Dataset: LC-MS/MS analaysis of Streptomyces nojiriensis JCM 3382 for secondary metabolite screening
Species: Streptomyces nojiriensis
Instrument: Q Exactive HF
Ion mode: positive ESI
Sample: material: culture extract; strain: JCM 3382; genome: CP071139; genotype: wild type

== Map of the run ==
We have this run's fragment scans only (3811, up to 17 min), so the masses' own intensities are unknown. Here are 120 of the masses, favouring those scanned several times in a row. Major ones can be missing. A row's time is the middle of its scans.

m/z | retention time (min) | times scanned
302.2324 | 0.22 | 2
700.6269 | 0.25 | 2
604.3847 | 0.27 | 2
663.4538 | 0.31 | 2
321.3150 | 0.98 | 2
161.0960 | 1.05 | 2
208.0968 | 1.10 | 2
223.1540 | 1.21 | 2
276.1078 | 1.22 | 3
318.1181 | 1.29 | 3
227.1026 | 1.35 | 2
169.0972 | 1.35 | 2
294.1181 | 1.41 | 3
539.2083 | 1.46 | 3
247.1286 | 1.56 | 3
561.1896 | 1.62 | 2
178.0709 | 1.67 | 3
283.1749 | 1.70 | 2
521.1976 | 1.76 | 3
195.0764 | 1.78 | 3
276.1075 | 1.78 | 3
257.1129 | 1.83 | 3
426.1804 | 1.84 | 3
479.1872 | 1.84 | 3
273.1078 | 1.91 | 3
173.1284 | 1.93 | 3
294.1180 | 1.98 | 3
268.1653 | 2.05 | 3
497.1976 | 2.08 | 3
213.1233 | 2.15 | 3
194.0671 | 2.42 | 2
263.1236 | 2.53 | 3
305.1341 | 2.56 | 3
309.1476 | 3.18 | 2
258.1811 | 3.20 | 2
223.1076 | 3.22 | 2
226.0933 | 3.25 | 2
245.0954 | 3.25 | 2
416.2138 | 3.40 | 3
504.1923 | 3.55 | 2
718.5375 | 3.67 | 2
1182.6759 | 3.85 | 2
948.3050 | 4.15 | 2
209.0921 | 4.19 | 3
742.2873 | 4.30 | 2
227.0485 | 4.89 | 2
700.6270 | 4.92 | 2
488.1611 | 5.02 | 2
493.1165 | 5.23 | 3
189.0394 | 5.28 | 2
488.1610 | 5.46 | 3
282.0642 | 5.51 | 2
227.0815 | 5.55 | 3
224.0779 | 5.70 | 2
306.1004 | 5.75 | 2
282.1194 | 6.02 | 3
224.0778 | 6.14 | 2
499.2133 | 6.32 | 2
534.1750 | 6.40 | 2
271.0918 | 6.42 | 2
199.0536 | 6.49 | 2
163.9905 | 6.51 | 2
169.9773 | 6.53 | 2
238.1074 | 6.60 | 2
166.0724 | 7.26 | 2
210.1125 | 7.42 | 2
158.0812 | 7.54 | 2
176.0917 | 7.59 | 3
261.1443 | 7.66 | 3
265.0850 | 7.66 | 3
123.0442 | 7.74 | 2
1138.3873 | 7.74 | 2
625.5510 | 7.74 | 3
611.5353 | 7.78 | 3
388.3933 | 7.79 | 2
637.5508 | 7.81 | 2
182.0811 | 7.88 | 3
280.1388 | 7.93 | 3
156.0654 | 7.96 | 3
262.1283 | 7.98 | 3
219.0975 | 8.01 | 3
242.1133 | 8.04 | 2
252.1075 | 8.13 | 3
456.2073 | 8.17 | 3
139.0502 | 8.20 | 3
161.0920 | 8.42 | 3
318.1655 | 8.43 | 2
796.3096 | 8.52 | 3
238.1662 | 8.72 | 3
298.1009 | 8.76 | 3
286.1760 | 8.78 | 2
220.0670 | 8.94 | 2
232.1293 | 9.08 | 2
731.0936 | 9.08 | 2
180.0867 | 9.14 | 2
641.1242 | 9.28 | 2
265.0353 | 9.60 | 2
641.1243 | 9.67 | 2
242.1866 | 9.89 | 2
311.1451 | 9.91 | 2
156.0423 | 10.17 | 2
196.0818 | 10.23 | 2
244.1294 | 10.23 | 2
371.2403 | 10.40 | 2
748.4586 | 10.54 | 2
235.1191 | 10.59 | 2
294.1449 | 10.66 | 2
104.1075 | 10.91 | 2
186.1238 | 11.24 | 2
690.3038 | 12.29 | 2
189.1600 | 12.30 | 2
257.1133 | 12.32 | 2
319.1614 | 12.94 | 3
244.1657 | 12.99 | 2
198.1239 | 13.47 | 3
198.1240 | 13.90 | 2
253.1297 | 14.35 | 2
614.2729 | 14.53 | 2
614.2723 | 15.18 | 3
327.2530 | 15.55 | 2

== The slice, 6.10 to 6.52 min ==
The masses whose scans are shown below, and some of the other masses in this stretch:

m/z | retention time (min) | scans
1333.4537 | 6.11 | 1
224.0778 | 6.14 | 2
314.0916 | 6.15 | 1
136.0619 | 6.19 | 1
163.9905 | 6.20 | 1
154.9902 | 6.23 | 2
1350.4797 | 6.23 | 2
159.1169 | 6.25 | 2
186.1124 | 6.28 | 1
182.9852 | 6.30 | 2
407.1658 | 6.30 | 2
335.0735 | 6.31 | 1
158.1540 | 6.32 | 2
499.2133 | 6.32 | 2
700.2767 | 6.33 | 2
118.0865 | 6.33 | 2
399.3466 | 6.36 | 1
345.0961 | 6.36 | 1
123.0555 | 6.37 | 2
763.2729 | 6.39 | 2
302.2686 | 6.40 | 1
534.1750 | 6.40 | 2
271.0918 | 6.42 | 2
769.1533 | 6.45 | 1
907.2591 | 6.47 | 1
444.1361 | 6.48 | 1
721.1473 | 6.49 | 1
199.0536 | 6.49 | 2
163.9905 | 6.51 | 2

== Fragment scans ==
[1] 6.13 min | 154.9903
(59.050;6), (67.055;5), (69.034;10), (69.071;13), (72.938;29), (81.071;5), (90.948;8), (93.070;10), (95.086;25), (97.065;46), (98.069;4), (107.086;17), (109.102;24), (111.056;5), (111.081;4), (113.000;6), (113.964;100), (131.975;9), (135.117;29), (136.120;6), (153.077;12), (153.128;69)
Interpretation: No formula scored well. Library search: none.

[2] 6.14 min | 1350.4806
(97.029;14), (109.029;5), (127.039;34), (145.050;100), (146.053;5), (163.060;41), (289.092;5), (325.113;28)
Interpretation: Low-mass fragments fit 127.039 C6H7O3+, 97.029 C5H5O2+. No formula scored well. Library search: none.

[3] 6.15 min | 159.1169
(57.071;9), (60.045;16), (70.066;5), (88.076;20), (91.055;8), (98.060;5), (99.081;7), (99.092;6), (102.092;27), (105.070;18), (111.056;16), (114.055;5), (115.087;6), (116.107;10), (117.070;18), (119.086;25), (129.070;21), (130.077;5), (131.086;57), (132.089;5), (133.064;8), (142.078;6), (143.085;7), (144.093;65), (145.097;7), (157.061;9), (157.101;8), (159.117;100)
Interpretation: Composition C12H15+; not identified further.
Annotated peaks:
57.071 C4H9+ (C8H6 lost)
91.055 C7H7+ (C5H8 lost)
105.070 C8H9+ (C4H6 lost)
117.070 C9H9+ (C3H6 lost)
119.086 C9H11+ (C3H4 lost)
129.070 C10H9+ (C2H6 lost)
131.086 C10H11+ (C2H4 lost)
143.085 C11H11+ (CH4 lost)
144.093 C11H12+•
159.117 C12H15+ precursor

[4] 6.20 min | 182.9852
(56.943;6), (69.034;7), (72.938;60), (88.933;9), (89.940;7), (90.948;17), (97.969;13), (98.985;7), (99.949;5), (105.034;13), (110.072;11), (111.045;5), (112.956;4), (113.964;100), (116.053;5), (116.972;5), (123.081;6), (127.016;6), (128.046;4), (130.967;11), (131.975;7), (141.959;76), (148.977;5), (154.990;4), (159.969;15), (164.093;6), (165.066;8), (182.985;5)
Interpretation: Likely inorganic or metal-containing ion.

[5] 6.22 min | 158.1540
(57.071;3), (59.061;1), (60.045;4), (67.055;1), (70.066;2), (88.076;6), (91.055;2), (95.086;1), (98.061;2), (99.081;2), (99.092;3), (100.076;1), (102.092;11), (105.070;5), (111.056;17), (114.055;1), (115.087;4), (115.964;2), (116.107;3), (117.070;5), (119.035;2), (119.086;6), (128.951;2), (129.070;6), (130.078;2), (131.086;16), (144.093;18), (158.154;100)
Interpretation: Likely formula C9H19NO ([M+H]+, ion C9H20NO+).

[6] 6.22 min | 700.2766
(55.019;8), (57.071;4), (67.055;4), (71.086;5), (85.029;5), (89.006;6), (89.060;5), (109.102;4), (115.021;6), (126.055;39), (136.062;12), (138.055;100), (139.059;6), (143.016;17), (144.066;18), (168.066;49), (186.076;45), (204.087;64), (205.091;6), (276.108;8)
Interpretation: Composition C27H46N3O18+; not identified further. Class: Organooxygen compounds.
Annotated peaks:
55.019 C3H3O+
57.071 C4H9+
67.055 C5H7+
71.086 C5H11+
85.029 C4H5O2+
89.060 C4H9O2+
109.102 C8H13+
126.055 C6H8NO2+
136.062 C4H10NO4+
138.055 C7H8NO2+
144.066 C6H10NO3+
168.066 C8H10NO3+
186.076 C8H12NO4+
204.087 C8H14NO5+
276.108 C11H18NO7+

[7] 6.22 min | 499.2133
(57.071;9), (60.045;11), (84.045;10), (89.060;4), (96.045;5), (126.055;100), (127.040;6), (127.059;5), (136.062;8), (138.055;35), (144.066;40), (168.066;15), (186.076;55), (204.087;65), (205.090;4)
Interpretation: Tentative formulas, best first: C19H35N2O13+ 0.52. If C19H35N2O13+: fragment formulas: 204.087 C8H14NO5+, 186.076 C8H12NO4+, 168.066 C8H10NO3+, 144.066 C6H10NO3+, 138.055 C7H8NO2+, 136.062 C4H10NO4+, 127.040 C6H7O3+, 126.055 C6H8NO2+, 96.045 C5H6NO+, 89.060 C4H9O2+, 84.045 C4H6NO+, 60.045 C2H6NO+, 57.071 C4H9+. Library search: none.

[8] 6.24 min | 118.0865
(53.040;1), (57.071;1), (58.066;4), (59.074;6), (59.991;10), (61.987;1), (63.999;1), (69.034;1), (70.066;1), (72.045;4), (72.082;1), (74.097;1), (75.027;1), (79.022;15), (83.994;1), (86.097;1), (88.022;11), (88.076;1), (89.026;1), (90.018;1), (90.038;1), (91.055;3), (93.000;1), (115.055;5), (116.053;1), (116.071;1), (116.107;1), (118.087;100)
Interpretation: Ion formula probably C5H12NO2+.

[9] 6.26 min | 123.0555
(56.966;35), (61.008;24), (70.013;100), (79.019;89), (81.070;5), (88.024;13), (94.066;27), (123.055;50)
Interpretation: Ion formula probably C6H7N2O+. Some main peaks are unassigned, so the spectrum may be mixed.

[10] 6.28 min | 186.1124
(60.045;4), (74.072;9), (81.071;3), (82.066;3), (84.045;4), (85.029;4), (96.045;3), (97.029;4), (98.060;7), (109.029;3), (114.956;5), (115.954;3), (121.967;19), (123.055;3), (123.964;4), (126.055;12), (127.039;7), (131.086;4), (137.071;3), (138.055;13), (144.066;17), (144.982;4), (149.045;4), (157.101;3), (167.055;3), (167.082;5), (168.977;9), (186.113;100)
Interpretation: Ion formula probably C9H16NO3+. The call may need more than this one scan.
Annotated peaks:
60.045 C2H6NO+ (C7H10O2 lost)
81.071 C6H9+ (C3H7NO3 lost)
82.066 C5H8N+ (C4H8O3 lost)
84.045 C4H6NO+ (C5H10O2 lost)
85.029 C4H5O2+ (C5H11NO lost)
96.045 C5H6NO+ (C4H10O2 lost)
97.029 C5H5O2+ (C4H11NO lost)
98.060 C5H8NO+ (C4H8O2 lost)
109.029 C6H5O2+
126.055 C6H8NO2+ (C3H8O lost)
127.039 C6H7O3+ (C3H9N lost)
138.055 C7H8NO2+
144.066 C6H10NO3+ (C3H6 lost)
186.113 C9H16NO3+ precursor

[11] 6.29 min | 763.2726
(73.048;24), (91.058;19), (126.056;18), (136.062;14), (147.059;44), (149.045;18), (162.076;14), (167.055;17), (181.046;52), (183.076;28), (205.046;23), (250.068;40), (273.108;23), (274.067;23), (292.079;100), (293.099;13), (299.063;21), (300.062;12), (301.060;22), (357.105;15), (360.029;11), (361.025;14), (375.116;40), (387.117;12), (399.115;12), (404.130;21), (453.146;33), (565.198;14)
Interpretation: Low-mass fragments fit 149.045 C5H9O5+, 136.062 C5H6N5+, 126.056 C6H8NO2+. No formula scored well. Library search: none.

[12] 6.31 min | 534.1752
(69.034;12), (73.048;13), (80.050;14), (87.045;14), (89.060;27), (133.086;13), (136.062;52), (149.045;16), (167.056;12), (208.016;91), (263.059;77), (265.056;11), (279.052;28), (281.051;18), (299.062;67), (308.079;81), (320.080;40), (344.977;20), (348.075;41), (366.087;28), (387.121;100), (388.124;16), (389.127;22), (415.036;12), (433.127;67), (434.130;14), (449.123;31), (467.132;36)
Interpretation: Low-mass fragments fit 149.045 C5H9O5+, 136.062 C5H6N5+, 133.086 C6H13O3+, 89.060 C4H9O2+, 87.045 C4H7O2+, 80.050 C5H6N+. No formula scored well. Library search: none.

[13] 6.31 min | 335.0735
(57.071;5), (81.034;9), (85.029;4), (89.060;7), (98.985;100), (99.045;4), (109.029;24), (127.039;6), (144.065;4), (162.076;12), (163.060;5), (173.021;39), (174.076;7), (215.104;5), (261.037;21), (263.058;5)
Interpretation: Likely formula C9H19O11P ([M+H]+, ion C9H20O11P+). Class: Glycerophospholipids.
Annotated peaks:
57.071 C4H9+
81.034 C5H5O+
85.029 C4H5O2+
89.060 C4H9O2+
98.985 H4O4P+
99.045 C5H7O2+
109.029 C6H5O2+
127.039 C6H7O3+
163.060 C6H11O5+ (C3H9O6P lost)
173.021 C3H10O6P+ (C6H10O5 lost)
261.037 C6H14O9P+ (C3H6O2 lost)
Candidates for C9H19O11P [M+H]+, with the chance of each:
Glycerylphosphoinositol, O=P(O)(OCC(O)CO)OC1C(O)C(O)C(O)C(O)C1O 0.24
O=P(O)(OCC(O)CO)OC1OC(CO)C(O)C(O)C1O 0.04
O=P(O)(OC(CO)CO)OC1C(O)C(O)C(O)C(O)C1O (in silico) 0.03
not listed 0.69

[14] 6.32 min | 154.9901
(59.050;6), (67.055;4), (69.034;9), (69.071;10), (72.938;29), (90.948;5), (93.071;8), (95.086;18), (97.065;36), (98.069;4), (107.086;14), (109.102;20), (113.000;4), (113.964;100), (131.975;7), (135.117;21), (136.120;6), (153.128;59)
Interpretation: Reads as iron adduct ion (FeC4H7N2O+). A better scan would help confirm this.

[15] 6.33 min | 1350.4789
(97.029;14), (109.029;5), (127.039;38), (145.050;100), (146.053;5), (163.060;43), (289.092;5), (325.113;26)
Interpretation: Low-mass fragments fit 127.039 C6H7O3+, 97.029 C5H5O2+. No formula scored well. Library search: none.

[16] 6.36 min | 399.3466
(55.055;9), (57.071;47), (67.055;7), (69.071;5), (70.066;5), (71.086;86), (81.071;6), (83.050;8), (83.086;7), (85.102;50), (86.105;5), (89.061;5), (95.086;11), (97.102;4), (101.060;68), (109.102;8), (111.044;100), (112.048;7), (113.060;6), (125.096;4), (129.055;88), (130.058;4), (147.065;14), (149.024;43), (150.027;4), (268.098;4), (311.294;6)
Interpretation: Likely formula C24H46O4 ([M+H]+, ion C24H47O4+). Class: Fatty Acyls.
Annotated peaks:
55.055 C4H7+
57.071 C4H9+
67.055 C5H7+
69.071 C5H9+
71.086 C5H11+
81.071 C6H9+
83.050 C5H7O+
83.086 C6H11+
85.102 C6H13+
95.086 C7H11+
97.102 C7H13+
101.060 C5H9O2+
109.102 C8H13+
111.044 C6H7O2+
113.060 C6H9O2+
125.096 C8H13O+
129.055 C6H9O3+
147.065 C6H11O4+
Candidates for C24H46O4 [M+H]+, with the chance of each:
bis(7-methyloctyl) hexanedioate, CC(C)CCCCCCOC(=O)CCCCC(=O)OCCCCCCC(C)C 0.16
dinonyl hexanedioate, CCCCCCCCCOC(=O)CCCCC(=O)OCCCCCCCCC 0.03
not listed 0.81

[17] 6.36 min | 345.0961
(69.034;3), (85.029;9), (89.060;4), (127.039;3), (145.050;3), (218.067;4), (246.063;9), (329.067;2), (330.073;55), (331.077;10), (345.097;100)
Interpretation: Composition C18H17O7+; not identified further.

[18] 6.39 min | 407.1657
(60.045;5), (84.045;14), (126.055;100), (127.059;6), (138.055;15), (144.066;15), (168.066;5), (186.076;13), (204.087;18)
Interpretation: [M+H-H2O]+ of C16H28N2O11; best candidate, uncertain: NAGOS-2, CC(=O)NC1C(O)OC(CO)C(OC2OC(CO)C(O)C(O)C2NC(C)=O)C1O.
Annotated peaks:
60.045 C2H6NO+
84.045 C4H6NO+
126.055 C6H8NO2+
138.055 C7H8NO2+
144.066 C6H10NO3+
168.066 C8H10NO3+
186.076 C8H12NO4+
204.087 C8H14NO5+
Candidates for C16H28N2O11 [M+H-H2O]+, with the chance of each:
NAGOS-2, CC(=O)NC1C(O)OC(CO)C(OC2OC(CO)C(O)C(O)C2NC(C)=O)C1O 0.66
GlcpNAc-(1->3)-GalpNAc, CC(=O)NC1C(OC2C(O)C(CO)OC(O)C2NC(C)=O)OC(CO)C(O)C1O 0.07
CC(=O)NC1C(O)OC(COC2OC(CO)C(O)C(O)C2NC(C)=O)C(O)C1O 0.03
not listed 0.24

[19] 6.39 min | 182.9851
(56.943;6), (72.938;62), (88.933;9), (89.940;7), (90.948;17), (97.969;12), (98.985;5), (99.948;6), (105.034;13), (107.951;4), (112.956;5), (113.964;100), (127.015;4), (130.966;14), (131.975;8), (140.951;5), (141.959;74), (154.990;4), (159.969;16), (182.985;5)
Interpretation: Likely inorganic or metal-containing ion.

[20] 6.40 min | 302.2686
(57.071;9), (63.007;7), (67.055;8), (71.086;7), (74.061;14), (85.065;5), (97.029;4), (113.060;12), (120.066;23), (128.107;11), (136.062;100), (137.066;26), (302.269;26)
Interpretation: Ion formula probably C17H36NO3+. The call may need more than this one scan. Some main peaks are unassigned, so the spectrum may be mixed.

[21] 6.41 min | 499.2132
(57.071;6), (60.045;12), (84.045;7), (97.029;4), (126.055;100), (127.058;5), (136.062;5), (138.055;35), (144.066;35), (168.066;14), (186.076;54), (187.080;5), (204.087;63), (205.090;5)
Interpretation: Low-mass fragments fit 144.066 C6H10NO3+, 138.055 C7H8NO2+, 126.055 C6H8NO2+, 84.045 C4H6NO+. No formula scored well. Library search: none.

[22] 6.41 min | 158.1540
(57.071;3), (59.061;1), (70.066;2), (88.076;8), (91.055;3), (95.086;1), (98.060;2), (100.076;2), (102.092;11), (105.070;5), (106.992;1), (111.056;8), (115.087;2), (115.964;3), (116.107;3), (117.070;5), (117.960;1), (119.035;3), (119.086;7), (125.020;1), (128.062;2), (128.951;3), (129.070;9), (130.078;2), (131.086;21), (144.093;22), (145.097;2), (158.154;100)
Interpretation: Likely formula C9H19NO ([M+H]+, ion C9H20NO+).

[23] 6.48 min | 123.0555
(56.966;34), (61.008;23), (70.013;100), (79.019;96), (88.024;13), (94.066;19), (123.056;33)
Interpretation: Ion formula probably C6H7N2O+. Some main peaks are unassigned, so the spectrum may be mixed.

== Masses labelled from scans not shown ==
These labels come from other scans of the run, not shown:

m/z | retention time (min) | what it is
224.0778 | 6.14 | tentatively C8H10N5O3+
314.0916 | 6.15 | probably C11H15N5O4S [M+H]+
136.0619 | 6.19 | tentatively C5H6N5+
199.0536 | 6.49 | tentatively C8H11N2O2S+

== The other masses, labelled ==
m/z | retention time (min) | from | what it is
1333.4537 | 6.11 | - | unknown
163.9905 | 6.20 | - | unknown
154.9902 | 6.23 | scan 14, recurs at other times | probably an iron adduct ion (perhaps background, or a peak's tail)
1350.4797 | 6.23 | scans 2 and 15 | unknown
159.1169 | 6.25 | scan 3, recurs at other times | C12H15+ (perhaps background, or a peak's tail)
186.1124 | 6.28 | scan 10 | tentatively C9H16NO3+
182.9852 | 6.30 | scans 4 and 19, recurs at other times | probably an inorganic or metal-containing ion (perhaps background, or a peak's tail)
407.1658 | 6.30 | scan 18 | tentatively NAGOS-2, C16H28N2O11 [M+H-H2O]+
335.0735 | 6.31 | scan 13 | probably C9H19O11P [M+H]+
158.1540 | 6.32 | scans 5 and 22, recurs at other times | probably C9H19NO [M+H]+ (perhaps background, or a peak's tail)
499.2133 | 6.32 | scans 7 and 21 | unknown
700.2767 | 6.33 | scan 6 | C27H46N3O18+
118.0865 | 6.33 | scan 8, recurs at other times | tentatively C5H12NO2+ (perhaps background, or a peak's tail)
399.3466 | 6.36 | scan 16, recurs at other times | probably C24H46O4 [M+H]+ (perhaps background, or a peak's tail)
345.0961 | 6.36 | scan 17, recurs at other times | probably C18H17O7+ (perhaps background, or a peak's tail)
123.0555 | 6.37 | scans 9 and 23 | tentatively C6H7N2O+ (the spectrum may be mixed)
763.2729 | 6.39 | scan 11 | unknown
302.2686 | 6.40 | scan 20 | tentatively C17H36NO3+ (the spectrum may be mixed)
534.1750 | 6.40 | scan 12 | unknown
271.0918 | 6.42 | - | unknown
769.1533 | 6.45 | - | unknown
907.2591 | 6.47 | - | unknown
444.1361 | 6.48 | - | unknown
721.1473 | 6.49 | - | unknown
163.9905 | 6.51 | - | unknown